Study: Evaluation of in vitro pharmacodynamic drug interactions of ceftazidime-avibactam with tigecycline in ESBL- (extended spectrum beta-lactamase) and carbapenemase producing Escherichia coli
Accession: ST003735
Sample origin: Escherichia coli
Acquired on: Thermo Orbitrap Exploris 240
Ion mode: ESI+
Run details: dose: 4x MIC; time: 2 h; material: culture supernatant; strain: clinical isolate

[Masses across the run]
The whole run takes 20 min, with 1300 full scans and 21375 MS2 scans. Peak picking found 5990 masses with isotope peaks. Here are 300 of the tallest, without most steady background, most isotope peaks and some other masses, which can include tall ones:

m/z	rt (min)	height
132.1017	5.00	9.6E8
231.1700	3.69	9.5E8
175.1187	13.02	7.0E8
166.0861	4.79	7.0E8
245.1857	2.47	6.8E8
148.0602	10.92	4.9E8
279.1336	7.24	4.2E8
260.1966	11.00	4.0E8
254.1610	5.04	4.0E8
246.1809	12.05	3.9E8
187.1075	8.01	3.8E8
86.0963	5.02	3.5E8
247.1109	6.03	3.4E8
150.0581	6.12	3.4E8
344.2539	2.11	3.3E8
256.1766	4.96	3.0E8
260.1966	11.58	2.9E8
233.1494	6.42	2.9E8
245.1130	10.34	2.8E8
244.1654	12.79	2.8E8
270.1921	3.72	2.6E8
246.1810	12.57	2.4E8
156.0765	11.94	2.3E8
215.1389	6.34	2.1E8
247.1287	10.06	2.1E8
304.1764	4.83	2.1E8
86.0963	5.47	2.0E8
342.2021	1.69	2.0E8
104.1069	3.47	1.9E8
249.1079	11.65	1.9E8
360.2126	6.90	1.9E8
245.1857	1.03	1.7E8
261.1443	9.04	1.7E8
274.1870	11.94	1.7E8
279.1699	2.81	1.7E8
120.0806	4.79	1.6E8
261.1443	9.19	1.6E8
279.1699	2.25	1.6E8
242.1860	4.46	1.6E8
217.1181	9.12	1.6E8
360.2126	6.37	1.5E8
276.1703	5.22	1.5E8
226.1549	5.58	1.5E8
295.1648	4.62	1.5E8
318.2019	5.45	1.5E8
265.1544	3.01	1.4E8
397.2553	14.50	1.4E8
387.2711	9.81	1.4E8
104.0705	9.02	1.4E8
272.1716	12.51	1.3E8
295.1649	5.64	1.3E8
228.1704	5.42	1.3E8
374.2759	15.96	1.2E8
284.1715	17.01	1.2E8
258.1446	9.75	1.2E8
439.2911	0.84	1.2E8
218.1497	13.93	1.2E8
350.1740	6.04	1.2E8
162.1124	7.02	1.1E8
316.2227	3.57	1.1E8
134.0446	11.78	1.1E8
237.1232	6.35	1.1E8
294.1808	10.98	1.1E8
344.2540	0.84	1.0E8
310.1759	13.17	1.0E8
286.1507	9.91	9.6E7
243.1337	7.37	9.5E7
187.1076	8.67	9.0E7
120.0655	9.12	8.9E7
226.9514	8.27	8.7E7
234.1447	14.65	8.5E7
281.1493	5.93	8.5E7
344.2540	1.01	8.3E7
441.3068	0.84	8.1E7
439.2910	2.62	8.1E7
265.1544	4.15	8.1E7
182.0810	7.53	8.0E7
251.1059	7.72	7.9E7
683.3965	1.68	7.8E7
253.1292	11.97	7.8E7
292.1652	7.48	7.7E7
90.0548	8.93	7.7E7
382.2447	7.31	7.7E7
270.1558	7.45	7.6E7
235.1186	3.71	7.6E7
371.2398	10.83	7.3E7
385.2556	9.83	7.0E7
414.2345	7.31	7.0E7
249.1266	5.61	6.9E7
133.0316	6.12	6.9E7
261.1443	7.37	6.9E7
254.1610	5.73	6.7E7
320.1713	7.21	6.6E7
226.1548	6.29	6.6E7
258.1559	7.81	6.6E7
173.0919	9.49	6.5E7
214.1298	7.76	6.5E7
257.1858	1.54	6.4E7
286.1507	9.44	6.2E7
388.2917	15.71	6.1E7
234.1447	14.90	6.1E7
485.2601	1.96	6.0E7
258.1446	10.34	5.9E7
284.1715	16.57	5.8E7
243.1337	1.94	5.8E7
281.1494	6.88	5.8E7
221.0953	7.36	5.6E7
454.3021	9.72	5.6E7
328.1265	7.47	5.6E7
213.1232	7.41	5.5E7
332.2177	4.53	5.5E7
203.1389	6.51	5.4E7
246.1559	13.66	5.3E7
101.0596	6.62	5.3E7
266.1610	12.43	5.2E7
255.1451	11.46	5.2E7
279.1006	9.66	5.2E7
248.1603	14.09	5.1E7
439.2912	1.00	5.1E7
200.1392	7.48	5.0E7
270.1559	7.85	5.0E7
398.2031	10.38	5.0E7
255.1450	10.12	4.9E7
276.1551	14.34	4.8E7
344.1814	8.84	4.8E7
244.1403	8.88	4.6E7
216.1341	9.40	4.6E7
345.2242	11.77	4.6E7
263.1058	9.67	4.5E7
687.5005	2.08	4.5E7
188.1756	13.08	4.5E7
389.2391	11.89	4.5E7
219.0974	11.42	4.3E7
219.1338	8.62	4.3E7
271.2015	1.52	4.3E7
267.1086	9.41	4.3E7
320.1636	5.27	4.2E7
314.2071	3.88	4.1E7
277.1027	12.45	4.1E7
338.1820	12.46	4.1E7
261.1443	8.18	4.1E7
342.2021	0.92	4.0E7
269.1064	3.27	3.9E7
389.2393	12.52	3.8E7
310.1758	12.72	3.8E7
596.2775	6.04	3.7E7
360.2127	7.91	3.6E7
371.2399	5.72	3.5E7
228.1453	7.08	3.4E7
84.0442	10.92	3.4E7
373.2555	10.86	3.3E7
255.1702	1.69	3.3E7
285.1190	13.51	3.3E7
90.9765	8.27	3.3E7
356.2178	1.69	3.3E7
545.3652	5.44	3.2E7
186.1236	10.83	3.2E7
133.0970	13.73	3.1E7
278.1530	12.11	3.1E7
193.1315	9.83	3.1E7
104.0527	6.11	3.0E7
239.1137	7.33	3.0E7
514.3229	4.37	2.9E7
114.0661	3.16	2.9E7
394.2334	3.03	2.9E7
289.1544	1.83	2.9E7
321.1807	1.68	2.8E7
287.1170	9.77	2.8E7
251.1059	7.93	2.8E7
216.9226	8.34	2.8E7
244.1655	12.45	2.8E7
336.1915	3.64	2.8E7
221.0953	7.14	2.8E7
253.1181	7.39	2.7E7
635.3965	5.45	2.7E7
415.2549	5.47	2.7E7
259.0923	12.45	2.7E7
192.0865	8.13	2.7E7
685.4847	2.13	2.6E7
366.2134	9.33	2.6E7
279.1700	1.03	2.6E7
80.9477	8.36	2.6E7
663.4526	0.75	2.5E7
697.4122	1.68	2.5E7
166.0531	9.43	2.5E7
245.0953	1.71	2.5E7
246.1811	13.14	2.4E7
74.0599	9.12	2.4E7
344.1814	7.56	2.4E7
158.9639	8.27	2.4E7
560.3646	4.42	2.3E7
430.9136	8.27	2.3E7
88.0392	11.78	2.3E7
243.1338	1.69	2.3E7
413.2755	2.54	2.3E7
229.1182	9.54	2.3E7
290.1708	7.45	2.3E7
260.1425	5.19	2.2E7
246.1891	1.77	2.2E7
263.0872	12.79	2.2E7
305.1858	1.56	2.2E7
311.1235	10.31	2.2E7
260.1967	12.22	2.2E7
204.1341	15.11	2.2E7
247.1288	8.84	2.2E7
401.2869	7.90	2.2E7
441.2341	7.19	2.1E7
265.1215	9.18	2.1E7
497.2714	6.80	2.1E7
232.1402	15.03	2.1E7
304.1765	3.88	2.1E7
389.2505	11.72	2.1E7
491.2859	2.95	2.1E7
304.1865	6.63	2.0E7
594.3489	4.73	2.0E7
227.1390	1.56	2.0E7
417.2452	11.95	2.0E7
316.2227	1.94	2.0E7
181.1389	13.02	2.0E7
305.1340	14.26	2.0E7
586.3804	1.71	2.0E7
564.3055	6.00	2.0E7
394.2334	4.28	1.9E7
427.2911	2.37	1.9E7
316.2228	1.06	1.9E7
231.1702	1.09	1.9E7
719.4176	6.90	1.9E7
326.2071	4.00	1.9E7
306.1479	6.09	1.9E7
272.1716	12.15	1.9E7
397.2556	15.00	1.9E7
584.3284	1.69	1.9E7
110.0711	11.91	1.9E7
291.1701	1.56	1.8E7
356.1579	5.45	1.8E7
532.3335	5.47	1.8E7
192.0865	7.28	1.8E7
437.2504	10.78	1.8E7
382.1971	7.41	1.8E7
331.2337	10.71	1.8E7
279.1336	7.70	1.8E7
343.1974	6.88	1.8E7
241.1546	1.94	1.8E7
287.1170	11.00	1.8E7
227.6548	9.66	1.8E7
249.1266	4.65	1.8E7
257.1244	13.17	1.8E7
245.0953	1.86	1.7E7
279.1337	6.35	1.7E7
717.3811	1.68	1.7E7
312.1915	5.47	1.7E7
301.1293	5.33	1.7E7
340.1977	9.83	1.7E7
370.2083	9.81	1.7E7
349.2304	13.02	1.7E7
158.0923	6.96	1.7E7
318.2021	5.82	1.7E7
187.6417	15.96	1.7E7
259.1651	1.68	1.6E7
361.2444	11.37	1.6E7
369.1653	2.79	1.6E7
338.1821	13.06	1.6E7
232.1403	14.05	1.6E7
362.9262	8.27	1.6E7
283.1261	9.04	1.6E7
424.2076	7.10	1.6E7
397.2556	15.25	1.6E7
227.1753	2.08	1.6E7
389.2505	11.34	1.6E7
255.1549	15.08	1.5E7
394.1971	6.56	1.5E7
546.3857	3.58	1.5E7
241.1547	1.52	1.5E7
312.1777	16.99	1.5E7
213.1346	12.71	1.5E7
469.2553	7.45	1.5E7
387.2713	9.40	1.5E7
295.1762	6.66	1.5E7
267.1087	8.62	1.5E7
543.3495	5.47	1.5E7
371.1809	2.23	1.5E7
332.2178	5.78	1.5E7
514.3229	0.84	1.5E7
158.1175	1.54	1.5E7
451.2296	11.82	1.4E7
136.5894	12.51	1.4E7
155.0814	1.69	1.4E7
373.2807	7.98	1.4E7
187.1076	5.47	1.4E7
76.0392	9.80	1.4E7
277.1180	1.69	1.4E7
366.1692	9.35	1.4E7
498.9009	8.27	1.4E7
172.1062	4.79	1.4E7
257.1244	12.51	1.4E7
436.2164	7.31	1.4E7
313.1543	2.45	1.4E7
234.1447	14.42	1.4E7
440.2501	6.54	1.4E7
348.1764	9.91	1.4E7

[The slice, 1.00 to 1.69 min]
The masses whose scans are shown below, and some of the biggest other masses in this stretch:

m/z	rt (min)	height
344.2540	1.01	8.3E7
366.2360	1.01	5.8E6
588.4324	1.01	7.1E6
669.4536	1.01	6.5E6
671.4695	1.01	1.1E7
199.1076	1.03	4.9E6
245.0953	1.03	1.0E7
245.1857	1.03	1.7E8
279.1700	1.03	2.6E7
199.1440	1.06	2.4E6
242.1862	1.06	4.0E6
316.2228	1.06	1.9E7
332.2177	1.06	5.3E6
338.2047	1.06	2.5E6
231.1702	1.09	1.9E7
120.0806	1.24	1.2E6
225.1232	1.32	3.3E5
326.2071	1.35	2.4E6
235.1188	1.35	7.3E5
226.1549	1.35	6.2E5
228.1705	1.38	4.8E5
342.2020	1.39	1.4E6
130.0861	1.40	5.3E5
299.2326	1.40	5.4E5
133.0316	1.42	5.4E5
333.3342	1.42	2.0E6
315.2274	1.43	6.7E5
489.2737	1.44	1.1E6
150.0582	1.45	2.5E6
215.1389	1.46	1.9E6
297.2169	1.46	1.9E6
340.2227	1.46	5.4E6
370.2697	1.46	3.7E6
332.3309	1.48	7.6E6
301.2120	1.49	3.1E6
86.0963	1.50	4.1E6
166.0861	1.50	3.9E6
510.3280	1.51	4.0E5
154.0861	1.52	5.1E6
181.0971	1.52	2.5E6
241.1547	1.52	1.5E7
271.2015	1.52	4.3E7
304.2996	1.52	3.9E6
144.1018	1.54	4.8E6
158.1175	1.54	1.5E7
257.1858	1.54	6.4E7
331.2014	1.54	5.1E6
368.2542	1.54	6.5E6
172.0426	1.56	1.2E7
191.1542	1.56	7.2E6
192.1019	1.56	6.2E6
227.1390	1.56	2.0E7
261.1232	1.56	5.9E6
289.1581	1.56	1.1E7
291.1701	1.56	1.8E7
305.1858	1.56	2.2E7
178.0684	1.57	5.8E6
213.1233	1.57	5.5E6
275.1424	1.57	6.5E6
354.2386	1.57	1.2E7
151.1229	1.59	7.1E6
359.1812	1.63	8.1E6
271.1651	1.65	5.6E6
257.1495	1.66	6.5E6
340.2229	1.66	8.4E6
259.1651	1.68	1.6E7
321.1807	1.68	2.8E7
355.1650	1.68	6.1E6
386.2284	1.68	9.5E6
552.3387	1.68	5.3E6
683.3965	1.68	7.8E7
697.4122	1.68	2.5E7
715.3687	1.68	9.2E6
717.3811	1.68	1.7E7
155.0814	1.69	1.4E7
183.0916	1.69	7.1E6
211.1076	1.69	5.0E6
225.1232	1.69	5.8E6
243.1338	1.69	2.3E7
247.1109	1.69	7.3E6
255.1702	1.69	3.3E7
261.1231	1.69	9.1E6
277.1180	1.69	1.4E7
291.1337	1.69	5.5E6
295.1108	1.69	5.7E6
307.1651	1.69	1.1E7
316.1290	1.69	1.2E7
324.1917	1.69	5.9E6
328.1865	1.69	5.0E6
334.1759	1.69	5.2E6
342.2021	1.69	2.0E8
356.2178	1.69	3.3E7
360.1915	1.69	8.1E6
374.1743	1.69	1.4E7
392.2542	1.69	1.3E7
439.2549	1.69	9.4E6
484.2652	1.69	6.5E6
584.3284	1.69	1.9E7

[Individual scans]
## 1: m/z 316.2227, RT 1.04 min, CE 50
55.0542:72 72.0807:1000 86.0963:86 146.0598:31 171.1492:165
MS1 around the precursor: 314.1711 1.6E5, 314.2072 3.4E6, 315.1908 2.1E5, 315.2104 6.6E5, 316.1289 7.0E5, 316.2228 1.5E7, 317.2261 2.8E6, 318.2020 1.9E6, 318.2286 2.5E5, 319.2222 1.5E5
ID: [M+H]+ of C15H29N3O4; probably CC(C)C(N)C(=O)NC(C(=O)NC(C(=O)O)C(C)C)C(C)C or a near isomer. Confidence 0.77. Likely class: Polypeptides.
Peaks:
  55.0542 C4H7+
  72.0807 C4H10N+
  86.0963 C5H12N+
  171.1492 C9H19N2O+

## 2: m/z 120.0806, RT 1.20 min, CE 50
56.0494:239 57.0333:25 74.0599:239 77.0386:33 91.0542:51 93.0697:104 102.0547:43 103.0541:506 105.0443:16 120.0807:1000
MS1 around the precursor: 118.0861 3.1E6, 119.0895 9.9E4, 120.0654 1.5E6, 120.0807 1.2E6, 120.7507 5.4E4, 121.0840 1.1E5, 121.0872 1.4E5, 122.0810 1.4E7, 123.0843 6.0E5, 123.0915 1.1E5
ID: Composition C8H10N+; not identified further. May be an in-source fragment. Confidence 1.00.
Peaks:
  56.0494 C3H6N+ (loss of C5H4)
  77.0386 C6H5+ (loss of C2H5N)
  91.0542 C7H7+ (loss of CH3N)
  93.0697 C7H9+ (loss of HCN)
  103.0541 C8H7+ (loss of NH3)
  120.0807 C8H10N+ (precursor)

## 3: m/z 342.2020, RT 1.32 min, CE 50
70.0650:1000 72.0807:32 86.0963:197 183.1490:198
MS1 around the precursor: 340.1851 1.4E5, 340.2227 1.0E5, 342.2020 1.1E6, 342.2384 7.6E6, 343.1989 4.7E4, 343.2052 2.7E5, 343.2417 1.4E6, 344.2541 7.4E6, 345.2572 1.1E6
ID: Ion C16H28N3O5+, likely [M+H]+ of C16H27N3O5; structure open. Confidence 0.98.
Peaks:
  70.0650 C4H8N+
  86.0963 C5H12N+
  183.1490 C10H19N2O+

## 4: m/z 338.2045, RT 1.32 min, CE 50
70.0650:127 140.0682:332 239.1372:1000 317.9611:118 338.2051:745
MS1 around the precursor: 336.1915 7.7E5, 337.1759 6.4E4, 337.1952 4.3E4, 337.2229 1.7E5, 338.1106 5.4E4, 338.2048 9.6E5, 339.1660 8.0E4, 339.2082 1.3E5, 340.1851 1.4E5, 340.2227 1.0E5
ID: This mass peaks at the same time as that of scan 1, and together they fit one molecule, C15H29N3O4, as [M+H]+ there and [M+Na]+ here. That would make the ion C15H29N3NaO4+.
Possible structures for C15H29N3O4 [M+Na]+ (probability):
  CC(C)C(N)C(=O)NC(C(=O)NC(C(=O)O)C(C)C)C(C)C 8%
  Ile-Ala-Ile, CCC(C)C(N)C(=O)NC(C)C(=O)NC(C(=O)O)C(C)CC 5%
  Ala-Ile-Ile, CCC(C)C(NC(=O)C(NC(=O)C(C)N)C(C)CC)C(=O)O 5%
  Ala-Leu-Ile, CCC(C)C(NC(=O)C(CC(C)C)NC(=O)C(C)N)C(=O)O 3%
  none of these 79%
Peaks:
  70.0650 C4H8N+
  140.0682 C5H11NNaO2+
  239.1372 C10H20N2NaO3+ (loss of C5H9NO)
  338.2051 C15H29N3NaO4+ (precursor)

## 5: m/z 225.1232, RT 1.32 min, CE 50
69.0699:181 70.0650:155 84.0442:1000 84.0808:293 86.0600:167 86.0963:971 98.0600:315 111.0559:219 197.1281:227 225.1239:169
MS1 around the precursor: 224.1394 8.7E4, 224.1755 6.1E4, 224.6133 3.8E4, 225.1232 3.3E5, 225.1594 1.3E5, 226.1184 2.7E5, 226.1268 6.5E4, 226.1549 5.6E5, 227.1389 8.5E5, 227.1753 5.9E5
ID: Composition C11H17N2O3+; not identified further. Confidence 1.00.
Peaks:
  69.0699 C5H9+
  70.0650 C4H8N+
  84.0442 C4H6NO+
  84.0808 C5H10N+
  86.0600 C4H8NO+
  86.0963 C5H12N+
  98.0600 C5H8NO+
  111.0559 C5H7N2O+
  197.1281 C10H17N2O2+ (loss of CO)
  225.1239 C11H17N2O3+ (precursor)

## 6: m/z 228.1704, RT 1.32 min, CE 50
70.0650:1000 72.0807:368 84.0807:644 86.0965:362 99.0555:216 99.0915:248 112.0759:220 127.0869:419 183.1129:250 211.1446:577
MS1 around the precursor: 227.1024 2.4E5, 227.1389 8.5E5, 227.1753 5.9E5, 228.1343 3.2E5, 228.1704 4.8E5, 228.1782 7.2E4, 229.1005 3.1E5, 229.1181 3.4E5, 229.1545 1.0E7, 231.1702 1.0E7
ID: Composition C11H22N3O2+; not identified further. Confidence 0.99.
Possible structures for C11H21N3O2 [M+H]+ (probability):
  CC(C)CC1NC(=O)C(CCCN)NC1=O (in silico) 7%
  3-(4-aminobutyl)-6-propan-2-ylpiperazine-2,5-dione, CC(C)C1NC(=O)C(CCCCN)NC1=O (in silico) 4%
  none of these 89%
Peaks:
  70.0650 C4H8N+
  72.0807 C4H10N+
  84.0807 C5H10N+
  86.0965 C5H12N+
  99.0555 C4H7N2O+
  99.0915 C5H11N2+
  112.0759 C6H10NO+
  127.0869 C6H11N2O+
  183.1129 C9H15N2O2+ (loss of C2H7N)
  211.1446 C11H19N2O2+ (loss of NH3)

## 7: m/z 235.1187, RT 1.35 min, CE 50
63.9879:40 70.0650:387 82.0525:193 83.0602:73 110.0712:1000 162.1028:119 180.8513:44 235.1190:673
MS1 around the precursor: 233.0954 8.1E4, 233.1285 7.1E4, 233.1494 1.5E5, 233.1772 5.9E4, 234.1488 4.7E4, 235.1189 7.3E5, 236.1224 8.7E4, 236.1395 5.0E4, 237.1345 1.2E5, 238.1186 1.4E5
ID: Neutral formula C11H14N4O2 ([M+H]+); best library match Cyclo(his-pro), SMILES O=C1NC(Cc2cnc[nH]2)C(=O)N2CCCC12.
Peaks:
  70.0650 C4H8N+
  83.0602 C4H7N2+
  110.0712 C5H8N3+
  162.1028 C9H12N3+ (loss of C2H3NO2)
  235.1190 C11H15N4O2+ (precursor)

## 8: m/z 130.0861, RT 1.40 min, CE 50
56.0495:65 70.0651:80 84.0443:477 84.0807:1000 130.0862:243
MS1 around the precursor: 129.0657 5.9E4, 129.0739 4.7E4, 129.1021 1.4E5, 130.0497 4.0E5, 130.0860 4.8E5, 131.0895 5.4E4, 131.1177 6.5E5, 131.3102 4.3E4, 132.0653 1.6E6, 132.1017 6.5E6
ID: Composition C6H12NO2+; not identified further. Confidence 1.00.
Peaks:
  56.0495 C3H6N+ (loss of C3H6O2)
  70.0651 C4H8N+ (loss of C2H4O2)
  84.0443 C4H6NO+ (loss of C2H6O)
  84.0807 C5H10N+ (loss of CH2O2)
  130.0862 C6H12NO2+ (precursor)

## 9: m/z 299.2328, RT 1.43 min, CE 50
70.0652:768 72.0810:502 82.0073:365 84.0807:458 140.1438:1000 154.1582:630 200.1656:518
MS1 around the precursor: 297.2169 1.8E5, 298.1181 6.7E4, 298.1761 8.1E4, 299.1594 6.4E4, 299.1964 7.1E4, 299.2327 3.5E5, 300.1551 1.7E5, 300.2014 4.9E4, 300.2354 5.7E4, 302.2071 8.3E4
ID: Composition C16H31N2O3+; not identified further. Confidence 1.00. Likely class: Carboxylic acids and derivatives.
Peaks:
  70.0652 C4H8N+
  72.0810 C4H10N+
  84.0807 C5H10N+
  140.1438 C9H18N+
  154.1582 C10H20N+

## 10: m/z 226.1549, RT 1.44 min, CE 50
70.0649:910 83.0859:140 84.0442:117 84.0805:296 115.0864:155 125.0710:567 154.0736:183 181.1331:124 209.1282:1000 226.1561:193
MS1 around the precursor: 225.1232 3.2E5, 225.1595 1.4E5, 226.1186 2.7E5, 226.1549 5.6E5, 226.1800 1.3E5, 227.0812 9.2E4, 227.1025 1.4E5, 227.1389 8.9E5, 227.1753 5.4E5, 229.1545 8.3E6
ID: Ion C11H20N3O2+, likely [M+H]+ of C11H19N3O2; structure open. Confidence 0.80. Likely class: Carboxylic acids and derivatives.
Peaks:
  70.0649 C4H8N+
  83.0859 C6H11+
  84.0442 C4H6NO+
  84.0805 C5H10N+
  115.0864 C5H11N2O+
  125.0710 C6H9N2O+
  154.0736 C7H10N2O2+•
  181.1331 C10H17N2O+ (loss of CH3NO)
  209.1282 C11H17N2O2+ (loss of NH3)
  226.1561 C11H20N3O2+ (precursor)

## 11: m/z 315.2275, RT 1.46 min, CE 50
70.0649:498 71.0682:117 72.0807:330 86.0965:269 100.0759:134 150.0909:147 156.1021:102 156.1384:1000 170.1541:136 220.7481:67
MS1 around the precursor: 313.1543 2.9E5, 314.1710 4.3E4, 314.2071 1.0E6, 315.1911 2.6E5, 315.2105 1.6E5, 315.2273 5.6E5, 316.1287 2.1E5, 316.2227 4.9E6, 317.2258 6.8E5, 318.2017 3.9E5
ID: Ion C16H31N2O4+, likely [M+H]+ of C16H30N2O4; structure open. Confidence 0.94. Likely class: Carboxylic acids and derivatives.
Peaks:
  70.0649 C4H8N+
  72.0807 C4H10N+
  86.0965 C5H12N+
  100.0759 C5H10NO+
  150.0909 C9H12NO+
  156.1021 C8H14NO2+
  156.1384 C9H18NO+
  170.1541 C10H20NO+

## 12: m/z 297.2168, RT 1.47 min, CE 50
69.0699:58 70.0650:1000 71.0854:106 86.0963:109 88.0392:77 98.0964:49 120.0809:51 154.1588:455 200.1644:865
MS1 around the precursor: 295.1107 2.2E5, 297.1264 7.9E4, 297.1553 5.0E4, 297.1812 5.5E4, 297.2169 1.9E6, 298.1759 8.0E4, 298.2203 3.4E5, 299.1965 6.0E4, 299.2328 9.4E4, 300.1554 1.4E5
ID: Composition C16H29N2O3+; not identified further. Confidence 0.97.
Peaks:
  69.0699 C5H9+
  70.0650 C4H8N+
  71.0854 C5H11+
  86.0963 C5H12N+
  88.0392 C3H6NO2+
  98.0964 C6H12N+
  120.0809 C8H10N+
  154.1588 C10H20N+
  200.1644 C11H22NO2+ (loss of C5H7NO)

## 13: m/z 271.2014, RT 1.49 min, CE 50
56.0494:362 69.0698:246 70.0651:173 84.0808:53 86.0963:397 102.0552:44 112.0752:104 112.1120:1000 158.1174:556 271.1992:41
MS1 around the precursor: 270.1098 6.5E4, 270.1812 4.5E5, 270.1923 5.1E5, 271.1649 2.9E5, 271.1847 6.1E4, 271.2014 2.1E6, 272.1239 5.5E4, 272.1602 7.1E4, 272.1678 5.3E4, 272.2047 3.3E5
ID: Ion C14H27N2O3+, likely [M+H]+ of C14H26N2O3; structure open. Confidence 0.84. Likely class: Carboxylic acids and derivatives.
Peaks:
  56.0494 C3H6N+
  69.0698 C5H9+
  70.0651 C4H8N+
  84.0808 C5H10N+
  86.0963 C5H12N+
  102.0552 C4H8NO2+
  112.0752 C6H10NO+
  112.1120 C7H14N+
  158.1174 C8H16NO2+
  271.1992 C14H27N2O3+ (precursor)

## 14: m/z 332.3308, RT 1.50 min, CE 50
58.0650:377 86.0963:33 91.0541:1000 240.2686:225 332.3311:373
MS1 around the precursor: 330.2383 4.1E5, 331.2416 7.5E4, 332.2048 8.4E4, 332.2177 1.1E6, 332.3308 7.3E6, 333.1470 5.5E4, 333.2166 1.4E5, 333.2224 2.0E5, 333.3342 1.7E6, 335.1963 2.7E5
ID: Composition C23H42N+; not identified further. Confidence 1.00. Likely class: Benzene and substituted derivatives.
Peaks:
  58.0650 C3H8N+
  91.0541 C7H7+
  240.2686 C16H34N+ (loss of C7H8)
  332.3311 C23H42N+ (precursor)

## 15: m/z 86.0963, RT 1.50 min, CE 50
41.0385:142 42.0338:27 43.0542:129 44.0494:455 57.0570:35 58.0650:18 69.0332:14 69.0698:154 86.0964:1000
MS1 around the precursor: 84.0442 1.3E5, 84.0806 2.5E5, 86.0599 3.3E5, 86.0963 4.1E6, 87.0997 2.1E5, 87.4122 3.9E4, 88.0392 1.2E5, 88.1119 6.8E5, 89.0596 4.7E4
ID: Composition C5H12N+; not identified further. May be an in-source fragment. Confidence 1.00.
Peaks:
  41.0385 C3H5+ (loss of C2H7N)
  42.0338 C2H4N+ (loss of C3H8)
  43.0542 C3H7+ (loss of C2H5N)
  44.0494 C2H6N+ (loss of C3H6)
  69.0698 C5H9+ (loss of NH3)
  86.0964 C5H12N+ (precursor)

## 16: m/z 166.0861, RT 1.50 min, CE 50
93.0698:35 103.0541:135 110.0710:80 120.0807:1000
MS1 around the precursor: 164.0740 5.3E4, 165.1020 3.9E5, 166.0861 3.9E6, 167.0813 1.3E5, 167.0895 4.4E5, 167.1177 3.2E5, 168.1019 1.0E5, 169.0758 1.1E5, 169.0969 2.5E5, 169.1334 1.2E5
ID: Level 2: Phenylalanine | C9H11NO2 | [M+H]+ | NC(Cc1ccccc1)C(=O)O.
Peaks:
  93.0698 C7H9+ (loss of C2H3NO2)
  103.0541 C8H7+ (loss of CH5NO2)
  120.0807 C8H10N+ (loss of CH2O2)

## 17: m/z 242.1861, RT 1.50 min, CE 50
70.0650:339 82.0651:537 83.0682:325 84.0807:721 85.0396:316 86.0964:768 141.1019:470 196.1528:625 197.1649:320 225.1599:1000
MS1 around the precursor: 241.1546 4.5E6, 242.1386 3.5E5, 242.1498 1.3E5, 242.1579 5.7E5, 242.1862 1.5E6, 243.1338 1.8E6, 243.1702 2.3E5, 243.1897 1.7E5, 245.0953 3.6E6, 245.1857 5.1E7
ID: Tentative composition C12H24N3O2+. Confidence 0.54.
Possible structures for C12H23N3O2 [M+H]+ (probability):
  3-(4-aminobutyl)-6-(2-methylpropyl)piperazine-2,5-dione, CC(C)CC1NC(=O)C(CCCCN)NC1=O 18%
  3-(4-aminobutyl)-6-[(2S)-butan-2-yl]piperazine-2,5-dione, CCC(C)C1NC(=O)C(CCCCN)NC1=O (in silico) 3%
  none of these 79%
Peaks:
  70.0650 C4H8N+
  82.0651 C5H8N+
  84.0807 C5H10N+
  85.0396 C3H5N2O+
  86.0964 C5H12N+
  141.1019 C7H13N2O+
  197.1649 C11H21N2O+ (loss of CH3NO)
  225.1599 C12H21N2O2+ (loss of NH3)

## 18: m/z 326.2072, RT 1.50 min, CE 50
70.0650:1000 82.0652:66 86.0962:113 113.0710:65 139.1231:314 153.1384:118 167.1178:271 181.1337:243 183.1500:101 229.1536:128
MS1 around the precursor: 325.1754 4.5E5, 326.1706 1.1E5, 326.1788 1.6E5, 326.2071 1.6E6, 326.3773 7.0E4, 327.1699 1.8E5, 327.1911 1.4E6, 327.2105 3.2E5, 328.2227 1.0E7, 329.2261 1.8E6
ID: Ion C16H28N3O4+, likely [M+H]+ of C16H27N3O4; structure open. Confidence 0.98.
Peaks:
  70.0650 C4H8N+
  82.0652 C5H8N+
  86.0962 C5H12N+
  113.0710 C5H9N2O+
  139.1231 C8H15N2+
  153.1384 C9H17N2+
  167.1178 C9H15N2O+
  181.1337 C10H17N2O+
  183.1500 C10H19N2O+
  229.1536 C11H21N2O3+ (loss of C5H7NO)

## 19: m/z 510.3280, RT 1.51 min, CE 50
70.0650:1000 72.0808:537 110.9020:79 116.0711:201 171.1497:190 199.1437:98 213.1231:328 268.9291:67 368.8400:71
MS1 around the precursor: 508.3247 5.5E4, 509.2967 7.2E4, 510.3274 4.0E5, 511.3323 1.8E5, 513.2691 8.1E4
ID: Ion C25H44N5O6+, likely [M+H]+ of C25H43N5O6; structure open. Confidence 0.99.
Possible structures for C25H43N5O6 [M+H]+ (probability):
  CC(C)C(N)C(=O)NC(C(=O)NC(C(=O)N1CCCC1C(=O)N1CCCC1C(=O)O)C(C)C)C(C)C 53%
  none of these 47%
Peaks:
  70.0650 C4H8N+
  72.0808 C4H10N+
  116.0711 C5H10NO2+
  171.1497 C9H19N2O+
  199.1437 C10H19N2O2+
  213.1231 C10H17N2O3+

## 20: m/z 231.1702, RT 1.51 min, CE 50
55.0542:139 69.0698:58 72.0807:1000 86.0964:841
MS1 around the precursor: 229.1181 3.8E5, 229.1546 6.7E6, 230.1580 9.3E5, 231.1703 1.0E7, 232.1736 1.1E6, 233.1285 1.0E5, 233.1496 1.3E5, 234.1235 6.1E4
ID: [M+H]+, C11H22N2O3, CCC(C)C(NC(=O)C(N)C(C)C)C(=O)O, ValylIsoleucine [level 2] No standard was run, so an isomer is possible.
Peaks:
  55.0542 C4H7+
  72.0807 C4H10N+
  86.0964 C5H12N+

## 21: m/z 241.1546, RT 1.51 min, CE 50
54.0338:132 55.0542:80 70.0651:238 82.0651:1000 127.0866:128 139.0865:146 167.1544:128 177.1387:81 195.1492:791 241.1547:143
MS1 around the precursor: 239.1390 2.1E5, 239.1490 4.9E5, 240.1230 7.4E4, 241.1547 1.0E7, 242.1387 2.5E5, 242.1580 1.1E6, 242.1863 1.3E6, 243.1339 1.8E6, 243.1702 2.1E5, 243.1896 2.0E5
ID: Ion C12H21N2O3+, likely [M+H]+ of C12H20N2O3; structure open. Confidence 0.85.
Possible structures for C12H20N2O3 [M+H]+ (probability):
  CCC(C)C(NC(=O)C1=NCCCC1)C(=O)O (in silico) 11%
  CC(C)CC(NC(=O)C1=NCCCC1)C(=O)O (in silico) 3%
  none of these 86%
Peaks:
  54.0338 C3H4N+
  55.0542 C4H7+
  70.0651 C4H8N+
  82.0651 C5H8N+
  127.0866 C6H11N2O+
  139.0865 C7H11N2O+
  167.1544 C10H19N2+ (loss of C2H2O3)
  177.1387 C11H17N2+ (loss of CH2O2 + H2O)
  195.1492 C11H19N2O+ (loss of CH2O2)
  241.1547 C12H21N2O3+ (precursor)

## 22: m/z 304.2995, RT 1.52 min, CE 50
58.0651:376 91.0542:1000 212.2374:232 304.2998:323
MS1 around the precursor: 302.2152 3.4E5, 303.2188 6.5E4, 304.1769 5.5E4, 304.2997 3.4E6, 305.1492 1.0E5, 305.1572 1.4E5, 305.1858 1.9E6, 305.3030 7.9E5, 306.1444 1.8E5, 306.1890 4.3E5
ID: [M]+ of C21H38N: Benzododecinium, CCCCCCCCCCCC[N+](C)(C)Cc1ccccc1, or an isomer much like it. Confidence 0.97. Likely class: Benzene and substituted derivatives.
Peaks:
  58.0651 C3H8N+
  91.0542 C7H7+
  212.2374 C14H30N+ (loss of C7H8)
  304.2998 C21H38N+ (precursor)

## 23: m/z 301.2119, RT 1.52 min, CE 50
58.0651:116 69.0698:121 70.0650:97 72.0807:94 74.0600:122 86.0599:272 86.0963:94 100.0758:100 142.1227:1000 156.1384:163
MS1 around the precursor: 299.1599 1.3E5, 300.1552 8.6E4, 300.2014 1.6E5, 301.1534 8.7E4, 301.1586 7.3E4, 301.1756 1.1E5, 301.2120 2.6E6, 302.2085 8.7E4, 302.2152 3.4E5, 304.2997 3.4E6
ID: Ion C15H29N2O4+, likely [M+H]+ of C15H28N2O4; structure open. Confidence 0.96. Likely class: Carboxylic acids and derivatives.
Peaks:
  58.0651 C3H8N+
  69.0698 C5H9+
  70.0650 C4H8N+
  72.0807 C4H10N+
  74.0600 C3H8NO+
  86.0599 C4H8NO+
  86.0963 C5H12N+
  100.0758 C5H10NO+
  142.1227 C8H16NO+
  156.1384 C9H18NO+

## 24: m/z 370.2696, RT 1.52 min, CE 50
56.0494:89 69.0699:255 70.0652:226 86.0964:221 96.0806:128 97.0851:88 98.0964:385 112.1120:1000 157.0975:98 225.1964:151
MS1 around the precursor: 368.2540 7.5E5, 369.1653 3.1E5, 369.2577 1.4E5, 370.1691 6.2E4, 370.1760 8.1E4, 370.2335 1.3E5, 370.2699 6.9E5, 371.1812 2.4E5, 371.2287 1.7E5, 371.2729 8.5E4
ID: Ion C19H36N3O4+, likely [M+H]+ of C19H35N3O4; structure open. Confidence 0.86.
Peaks:
  56.0494 C3H6N+
  69.0699 C5H9+
  70.0652 C4H8N+
  86.0964 C5H12N+
  96.0806 C6H10N+
  98.0964 C6H12N+
  112.1120 C7H14N+
  157.0975 C7H13N2O2+
  225.1964 C13H25N2O+

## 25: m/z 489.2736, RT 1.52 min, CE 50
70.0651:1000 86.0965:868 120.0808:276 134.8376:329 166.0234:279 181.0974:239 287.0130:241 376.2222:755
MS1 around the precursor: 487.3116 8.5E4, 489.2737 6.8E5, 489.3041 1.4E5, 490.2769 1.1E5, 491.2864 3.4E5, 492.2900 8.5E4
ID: By mass alone: 120.0808 C8H10N+, 86.0965 C5H12N+, 70.0651 C4H8N+. Formula: undetermined. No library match.

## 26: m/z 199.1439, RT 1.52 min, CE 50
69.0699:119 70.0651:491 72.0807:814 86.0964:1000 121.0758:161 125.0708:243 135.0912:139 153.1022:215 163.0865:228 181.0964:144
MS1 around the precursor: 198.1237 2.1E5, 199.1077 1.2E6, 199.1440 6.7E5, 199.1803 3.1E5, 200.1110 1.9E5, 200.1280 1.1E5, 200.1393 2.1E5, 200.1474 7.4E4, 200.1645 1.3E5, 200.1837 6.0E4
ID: Composition C10H19N2O2+; not identified further. Confidence 1.00.
Possible structures for C10H18N2O2 [M+H]+ (probability):
  3,6-Diisopropylpiperazine-2,5-dione, CC(C)C1NC(=O)C(C(C)C)NC1=O 22%
  3-propan-2-yl-6-propylpiperazine-2,5-dione, CCCC1NC(=O)C(C(C)C)NC1=O 14%
  none of these 64%
Peaks:
  69.0699 C5H9+
  70.0651 C4H8N+
  72.0807 C4H10N+
  86.0964 C5H12N+
  121.0758 C7H9N2+
  125.0708 C6H9N2O+ (loss of C4H10O)
  135.0912 C8H11N2+
  153.1022 C8H13N2O+ (loss of C2H6O)

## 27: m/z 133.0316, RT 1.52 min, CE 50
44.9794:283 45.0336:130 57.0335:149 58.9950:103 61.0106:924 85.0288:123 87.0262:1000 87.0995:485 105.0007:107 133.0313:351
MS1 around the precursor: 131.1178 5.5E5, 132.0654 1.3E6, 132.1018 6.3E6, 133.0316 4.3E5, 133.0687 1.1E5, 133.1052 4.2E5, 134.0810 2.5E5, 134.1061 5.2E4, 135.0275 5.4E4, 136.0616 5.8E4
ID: Ion C5H9O2S+, likely [M+H]+ of C5H8O2S; structure open. Confidence 0.72. The spectrum may be mixed.
Possible structures for C5H8O2S [M+H]+ (probability):
  3-methylsulfanyloxolan-2-one, CSC1CCOC1=O 19%
  none of these 81%
Peaks:
  44.9794 CHS+ (loss of C4H8O2)
  45.0336 C2H5O+ (loss of C3H4OS)
  57.0335 C3H5O+ (loss of C2H4OS)
  58.9950 C2H3S+ (loss of C3H6O2)
  61.0106 C2H5S+ (loss of C3H4O2)
  85.0288 C4H5O2+ (loss of CH4S)
  87.0262 C4H7S+ (loss of CH2O2)
  105.0007 C3H5O2S+ (loss of C2H4)
  133.0313 C5H9O2S+ (precursor)

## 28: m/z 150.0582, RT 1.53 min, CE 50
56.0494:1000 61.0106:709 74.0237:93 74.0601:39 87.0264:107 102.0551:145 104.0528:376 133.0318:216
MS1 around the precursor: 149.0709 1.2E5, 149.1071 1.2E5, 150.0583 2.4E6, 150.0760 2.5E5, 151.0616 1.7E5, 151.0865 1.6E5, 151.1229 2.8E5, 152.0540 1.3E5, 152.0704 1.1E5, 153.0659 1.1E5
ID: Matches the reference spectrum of Methionine. Formula C5H11NO2S, ion [M+H]+, structure CSCCC(N)C(=O)O. No standard was run, so an isomer is possible.
Peaks:
  56.0494 C3H6N+ (loss of C2H6O2S)
  61.0106 C2H5S+ (loss of C3H7NO2)
  74.0237 C2H4NO2+ (loss of C3H8S)
  74.0601 C3H8NO+ (loss of C2H4OS)
  87.0264 C4H7S+ (loss of CH5NO2)
  102.0551 C4H8NO2+ (loss of CH4S)
  104.0528 C4H10NS+ (loss of CH2O2)
  133.0318 C5H9O2S+ (loss of NH3)

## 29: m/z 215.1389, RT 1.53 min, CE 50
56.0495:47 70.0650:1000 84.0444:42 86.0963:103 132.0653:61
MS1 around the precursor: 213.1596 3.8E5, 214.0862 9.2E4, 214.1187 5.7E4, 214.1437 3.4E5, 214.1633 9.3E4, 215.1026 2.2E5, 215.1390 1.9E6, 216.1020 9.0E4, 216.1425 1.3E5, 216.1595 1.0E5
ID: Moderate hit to H-Pro-Val-OH, CC(C)C(NC(=O)C1CCCN1)C(=O)O; C10H18N2O3 as [M+H]+. The formula is firmer than the structure.
Peaks:
  70.0650 C4H8N+
  84.0444 C4H6NO+
  86.0963 C5H12N+

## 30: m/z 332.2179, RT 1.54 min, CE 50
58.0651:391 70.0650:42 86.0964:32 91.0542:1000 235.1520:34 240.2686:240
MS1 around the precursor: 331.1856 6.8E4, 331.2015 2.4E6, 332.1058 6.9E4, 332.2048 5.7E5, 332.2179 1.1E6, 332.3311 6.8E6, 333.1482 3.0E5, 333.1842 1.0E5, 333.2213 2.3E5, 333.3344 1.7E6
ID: Composition C15H30N3O5+; not identified further. Another ion of the same compound would help confirm this. Confidence 0.91.
Peaks:
  58.0651 C3H8N+
  70.0650 C4H8N+
  91.0542 C7H7+

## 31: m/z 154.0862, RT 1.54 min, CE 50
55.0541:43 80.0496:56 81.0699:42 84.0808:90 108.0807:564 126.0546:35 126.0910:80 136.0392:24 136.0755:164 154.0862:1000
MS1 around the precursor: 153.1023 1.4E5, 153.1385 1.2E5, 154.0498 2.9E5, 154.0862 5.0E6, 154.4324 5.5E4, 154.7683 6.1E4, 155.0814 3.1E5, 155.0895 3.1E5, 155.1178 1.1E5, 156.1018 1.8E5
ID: Composition C8H12NO2+; not identified further. Confidence 1.00.
Possible structures for C8H11NO2 [M+H]+ (probability):
  3-pyrrolidin-1-yl-2H-furan-5-one, O=C1C=C(N2CCCC2)CO1 12%
  none of these 88%
Peaks:
  55.0541 C4H7+ (loss of C4H5NO2)
  80.0496 C5H6N+ (loss of C3H6O2)
  81.0699 C6H9+ (loss of C2H3NO2)
  84.0808 C5H10N+ (loss of C3H2O2)
  108.0807 C7H10N+ (loss of CH2O2)
  126.0546 C6H8NO2+ (loss of C2H4)
  126.0910 C7H12NO+ (loss of CO)
  136.0755 C8H10NO+ (loss of H2O)
  154.0862 C8H12NO2+ (precursor)

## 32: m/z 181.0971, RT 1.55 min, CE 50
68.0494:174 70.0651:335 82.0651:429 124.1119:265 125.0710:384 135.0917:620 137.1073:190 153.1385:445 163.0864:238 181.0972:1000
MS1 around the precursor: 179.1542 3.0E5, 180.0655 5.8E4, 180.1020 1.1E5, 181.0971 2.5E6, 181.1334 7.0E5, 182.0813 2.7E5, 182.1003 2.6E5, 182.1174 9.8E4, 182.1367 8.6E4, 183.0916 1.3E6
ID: Composition C9H13N2O2+; not identified further. Confidence 0.97.
Peaks:
  68.0494 C4H6N+
  70.0651 C4H8N+
  82.0651 C5H8N+ (loss of C4H5NO2)
  125.0710 C6H9N2O+ (loss of C3H4O)
  135.0917 C8H11N2+ (loss of CH2O2)
  137.1073 C8H13N2+ (loss of CO2)
  163.0864 C9H11N2O+ (loss of H2O)
  181.0972 C9H13N2O2+ (precursor)

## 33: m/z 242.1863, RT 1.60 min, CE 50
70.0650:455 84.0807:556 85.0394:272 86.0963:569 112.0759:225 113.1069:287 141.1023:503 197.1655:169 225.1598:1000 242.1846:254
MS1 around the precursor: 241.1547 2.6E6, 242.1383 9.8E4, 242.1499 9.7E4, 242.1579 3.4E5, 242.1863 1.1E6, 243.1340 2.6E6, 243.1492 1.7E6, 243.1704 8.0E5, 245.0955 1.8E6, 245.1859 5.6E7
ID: Ion C12H24N3O2+, likely [M+H]+ of C12H23N3O2; structure open. Confidence 0.72.
Possible structures for C12H23N3O2 [M+H]+ (probability):
  3-(4-aminobutyl)-6-(2-methylpropyl)piperazine-2,5-dione, CC(C)CC1NC(=O)C(CCCCN)NC1=O 34%
  3-(4-aminobutyl)-6-[(2S)-butan-2-yl]piperazine-2,5-dione, CCC(C)C1NC(=O)C(CCCCN)NC1=O (in silico) 12%
  none of these 54%
Peaks:
  70.0650 C4H8N+
  84.0807 C5H10N+
  85.0394 C3H5N2O+
  86.0963 C5H12N+
  112.0759 C6H10NO+
  113.1069 C6H13N2+
  141.1023 C7H13N2O+
  197.1655 C11H21N2O+ (loss of CH3NO)
  225.1598 C12H21N2O2+ (loss of NH3)
  242.1846 C12H24N3O2+ (precursor)

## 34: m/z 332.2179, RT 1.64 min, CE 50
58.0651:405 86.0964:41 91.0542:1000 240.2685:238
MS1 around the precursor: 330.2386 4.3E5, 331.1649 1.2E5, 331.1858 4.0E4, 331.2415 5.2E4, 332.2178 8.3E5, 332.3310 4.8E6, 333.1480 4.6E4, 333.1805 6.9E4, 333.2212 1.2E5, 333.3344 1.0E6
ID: Ion C15H30N3O5+, likely [M+H]+ of C15H29N3O5; structure open. This scan alone may not settle the call. Confidence 0.92. The spectrum may be mixed.
Possible structures for C15H29N3O5 [M+H]+ (probability):
  Ile-Thr-Val, CCC(C)C(N)C(=O)NC(C(=O)NC(C(=O)O)C(C)C)C(C)O 45%
  Leu-Thr-Val, CC(C)CC(N)C(=O)NC(C(=O)NC(C(=O)O)C(C)C)C(C)O 7%
  none of these 48%
Peaks:
  58.0651 C3H8N+
  86.0964 C5H12N+
  91.0542 C7H7+

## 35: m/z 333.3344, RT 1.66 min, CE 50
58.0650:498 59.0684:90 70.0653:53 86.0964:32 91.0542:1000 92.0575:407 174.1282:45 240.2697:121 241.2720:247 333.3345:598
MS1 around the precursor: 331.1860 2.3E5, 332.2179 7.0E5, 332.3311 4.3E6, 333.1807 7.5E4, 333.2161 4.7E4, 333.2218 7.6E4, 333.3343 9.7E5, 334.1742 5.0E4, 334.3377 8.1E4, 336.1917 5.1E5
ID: Composition C23H42N+; not identified further. What was isolated is the M+1 isotope of that ion. Confidence 0.98.

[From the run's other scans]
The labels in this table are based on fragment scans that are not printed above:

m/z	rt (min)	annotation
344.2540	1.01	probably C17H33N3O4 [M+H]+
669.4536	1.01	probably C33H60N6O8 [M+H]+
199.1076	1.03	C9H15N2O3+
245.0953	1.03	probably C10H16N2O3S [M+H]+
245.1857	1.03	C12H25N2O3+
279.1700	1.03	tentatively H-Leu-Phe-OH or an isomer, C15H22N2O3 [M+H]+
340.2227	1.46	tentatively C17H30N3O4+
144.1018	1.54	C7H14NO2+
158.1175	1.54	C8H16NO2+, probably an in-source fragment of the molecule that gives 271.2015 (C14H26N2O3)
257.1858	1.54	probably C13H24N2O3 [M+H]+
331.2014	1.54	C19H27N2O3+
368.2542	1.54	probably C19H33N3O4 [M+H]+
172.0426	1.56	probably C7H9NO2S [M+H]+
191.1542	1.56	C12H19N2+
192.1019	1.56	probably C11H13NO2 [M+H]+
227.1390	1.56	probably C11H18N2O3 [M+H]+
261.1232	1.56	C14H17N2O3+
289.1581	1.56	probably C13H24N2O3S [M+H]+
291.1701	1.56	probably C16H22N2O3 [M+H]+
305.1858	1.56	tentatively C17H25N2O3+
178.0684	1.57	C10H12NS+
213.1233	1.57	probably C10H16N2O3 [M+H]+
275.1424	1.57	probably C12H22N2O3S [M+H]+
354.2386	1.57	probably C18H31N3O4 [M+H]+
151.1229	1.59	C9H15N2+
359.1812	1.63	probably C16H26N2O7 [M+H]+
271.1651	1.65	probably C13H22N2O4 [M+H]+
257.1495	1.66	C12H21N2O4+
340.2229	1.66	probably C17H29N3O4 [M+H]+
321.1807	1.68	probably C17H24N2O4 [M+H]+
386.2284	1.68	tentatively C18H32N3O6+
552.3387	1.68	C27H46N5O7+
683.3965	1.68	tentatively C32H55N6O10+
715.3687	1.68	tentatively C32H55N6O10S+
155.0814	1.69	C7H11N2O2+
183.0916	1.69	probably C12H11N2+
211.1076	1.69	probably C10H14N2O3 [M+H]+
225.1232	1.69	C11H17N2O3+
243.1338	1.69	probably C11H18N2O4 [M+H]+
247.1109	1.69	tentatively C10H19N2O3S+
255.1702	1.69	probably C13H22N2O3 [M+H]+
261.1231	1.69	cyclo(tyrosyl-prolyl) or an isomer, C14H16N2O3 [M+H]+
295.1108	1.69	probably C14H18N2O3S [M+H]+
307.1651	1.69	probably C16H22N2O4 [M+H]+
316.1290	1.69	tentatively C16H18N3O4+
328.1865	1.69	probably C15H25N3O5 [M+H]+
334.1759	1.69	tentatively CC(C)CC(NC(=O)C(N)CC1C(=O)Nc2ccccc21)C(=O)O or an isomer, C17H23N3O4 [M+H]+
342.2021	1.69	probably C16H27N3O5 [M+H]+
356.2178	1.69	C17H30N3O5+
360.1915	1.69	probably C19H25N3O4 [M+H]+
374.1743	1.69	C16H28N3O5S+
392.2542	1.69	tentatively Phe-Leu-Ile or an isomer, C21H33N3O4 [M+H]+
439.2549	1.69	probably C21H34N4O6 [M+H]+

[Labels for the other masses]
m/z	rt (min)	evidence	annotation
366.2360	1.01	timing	probably [M+Na]+ of the molecule that gives 344.2540 (C17H33N3O4)
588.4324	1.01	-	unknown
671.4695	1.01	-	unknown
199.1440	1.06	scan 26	C10H19N2O2+
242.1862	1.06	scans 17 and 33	probably C12H23N3O2 [M+H]+
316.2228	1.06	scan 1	likely CC(C)C(N)C(=O)NC(C(=O)NC(C(=O)O)C(C)C)C(C)C or an isomer, C15H29N3O4 [M+H]+
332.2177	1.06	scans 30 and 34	probably C15H29N3O5 [M+H]+ (the spectrum may be mixed)
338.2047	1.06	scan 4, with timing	probably [M+Na]+ of the molecule that gives 316.2228 (likely CC(C)C(N)C(=O)NC(C(=O)NC(C(=O)O)C(C)C)C(C)C or an isomer)
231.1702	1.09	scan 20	putatively ValylIsoleucine or an isomer, C11H22N2O3 [M+H]+
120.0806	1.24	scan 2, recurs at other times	C8H10N+ (perhaps background, or a peak's tail)
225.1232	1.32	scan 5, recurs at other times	C11H17N2O3+ (perhaps background, or a peak's tail)
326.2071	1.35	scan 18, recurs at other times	probably C16H27N3O4 [M+H]+ (perhaps background, or a peak's tail)
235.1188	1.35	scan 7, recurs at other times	putatively Cyclo(his-pro), C11H14N4O2 [M+H]+ (perhaps background, or a peak's tail)
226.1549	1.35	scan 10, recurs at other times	probably C11H19N3O2 [M+H]+ (perhaps background, or a peak's tail)
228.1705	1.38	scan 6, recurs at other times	C11H22N3O2+ (perhaps background, or a peak's tail)
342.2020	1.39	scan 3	probably C16H27N3O5 [M+H]+
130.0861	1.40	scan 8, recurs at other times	C6H12NO2+ (perhaps background, or a peak's tail)
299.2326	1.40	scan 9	C16H31N2O3+
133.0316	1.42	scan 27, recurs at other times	probably C5H8O2S [M+H]+ (the spectrum may be mixed) (perhaps background, or a peak's tail)
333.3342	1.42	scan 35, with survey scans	probably an isotope peak of 332.3309
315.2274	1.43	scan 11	probably C16H30N2O4 [M+H]+
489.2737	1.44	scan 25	unknown
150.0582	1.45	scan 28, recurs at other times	putatively Methionine, C5H11NO2S [M+H]+ (perhaps background, or a peak's tail)
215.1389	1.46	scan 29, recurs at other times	tentatively H-Pro-Val-OH or an isomer, C10H18N2O3 [M+H]+ (perhaps background, or a peak's tail)
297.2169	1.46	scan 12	C16H29N2O3+
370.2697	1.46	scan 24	probably C19H35N3O4 [M+H]+
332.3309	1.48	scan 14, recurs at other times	C23H42N+ (perhaps background, or a peak's tail)
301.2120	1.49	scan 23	probably C15H28N2O4 [M+H]+
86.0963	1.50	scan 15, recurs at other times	C5H12N+ (perhaps background, or a peak's tail)
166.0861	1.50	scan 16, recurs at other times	putatively Phenylalanine, C9H11NO2 [M+H]+ (perhaps background, or a peak's tail)
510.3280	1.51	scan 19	probably C25H43N5O6 [M+H]+
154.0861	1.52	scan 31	C8H12NO2+
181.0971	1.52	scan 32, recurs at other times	C9H13N2O2+ (perhaps background, or a peak's tail)
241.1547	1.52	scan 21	probably C12H20N2O3 [M+H]+
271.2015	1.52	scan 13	probably C14H26N2O3 [M+H]+
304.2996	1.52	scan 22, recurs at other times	Benzododecinium or an isomer, C21H38N [M]+, usually a lab contaminant (perhaps background, or a peak's tail)
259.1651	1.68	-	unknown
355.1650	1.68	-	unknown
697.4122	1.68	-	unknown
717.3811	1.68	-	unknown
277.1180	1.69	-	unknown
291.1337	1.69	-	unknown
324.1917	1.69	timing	probably [M+H-H2O]+ of the molecule that gives 342.2021 (C16H27N3O5)
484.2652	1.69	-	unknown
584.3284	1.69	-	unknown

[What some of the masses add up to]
- At 1.01 min, 2 masses probably come from one molecule, C17H33N3O4: 344.2540 [M+H]+ and 366.2360 [M+Na]+.
- At 1.06 min, 2 masses probably come from one molecule, likely CC(C)C(N)C(=O)NC(C(=O)NC(C(=O)O)C(C)C)C(C)C or an isomer (C15H29N3O4): 316.2228 [M+H]+ and 338.2047 [M+Na]+.
- At 1.52 min, 2 masses probably come from one molecule, C14H26N2O3: 271.2015 [M+H]+ and 158.1175 fragment.
- At 1.69 min, 2 masses probably come from one molecule, C16H27N3O5: 342.2021 [M+H]+ and 324.1917 [M+H-H2O]+.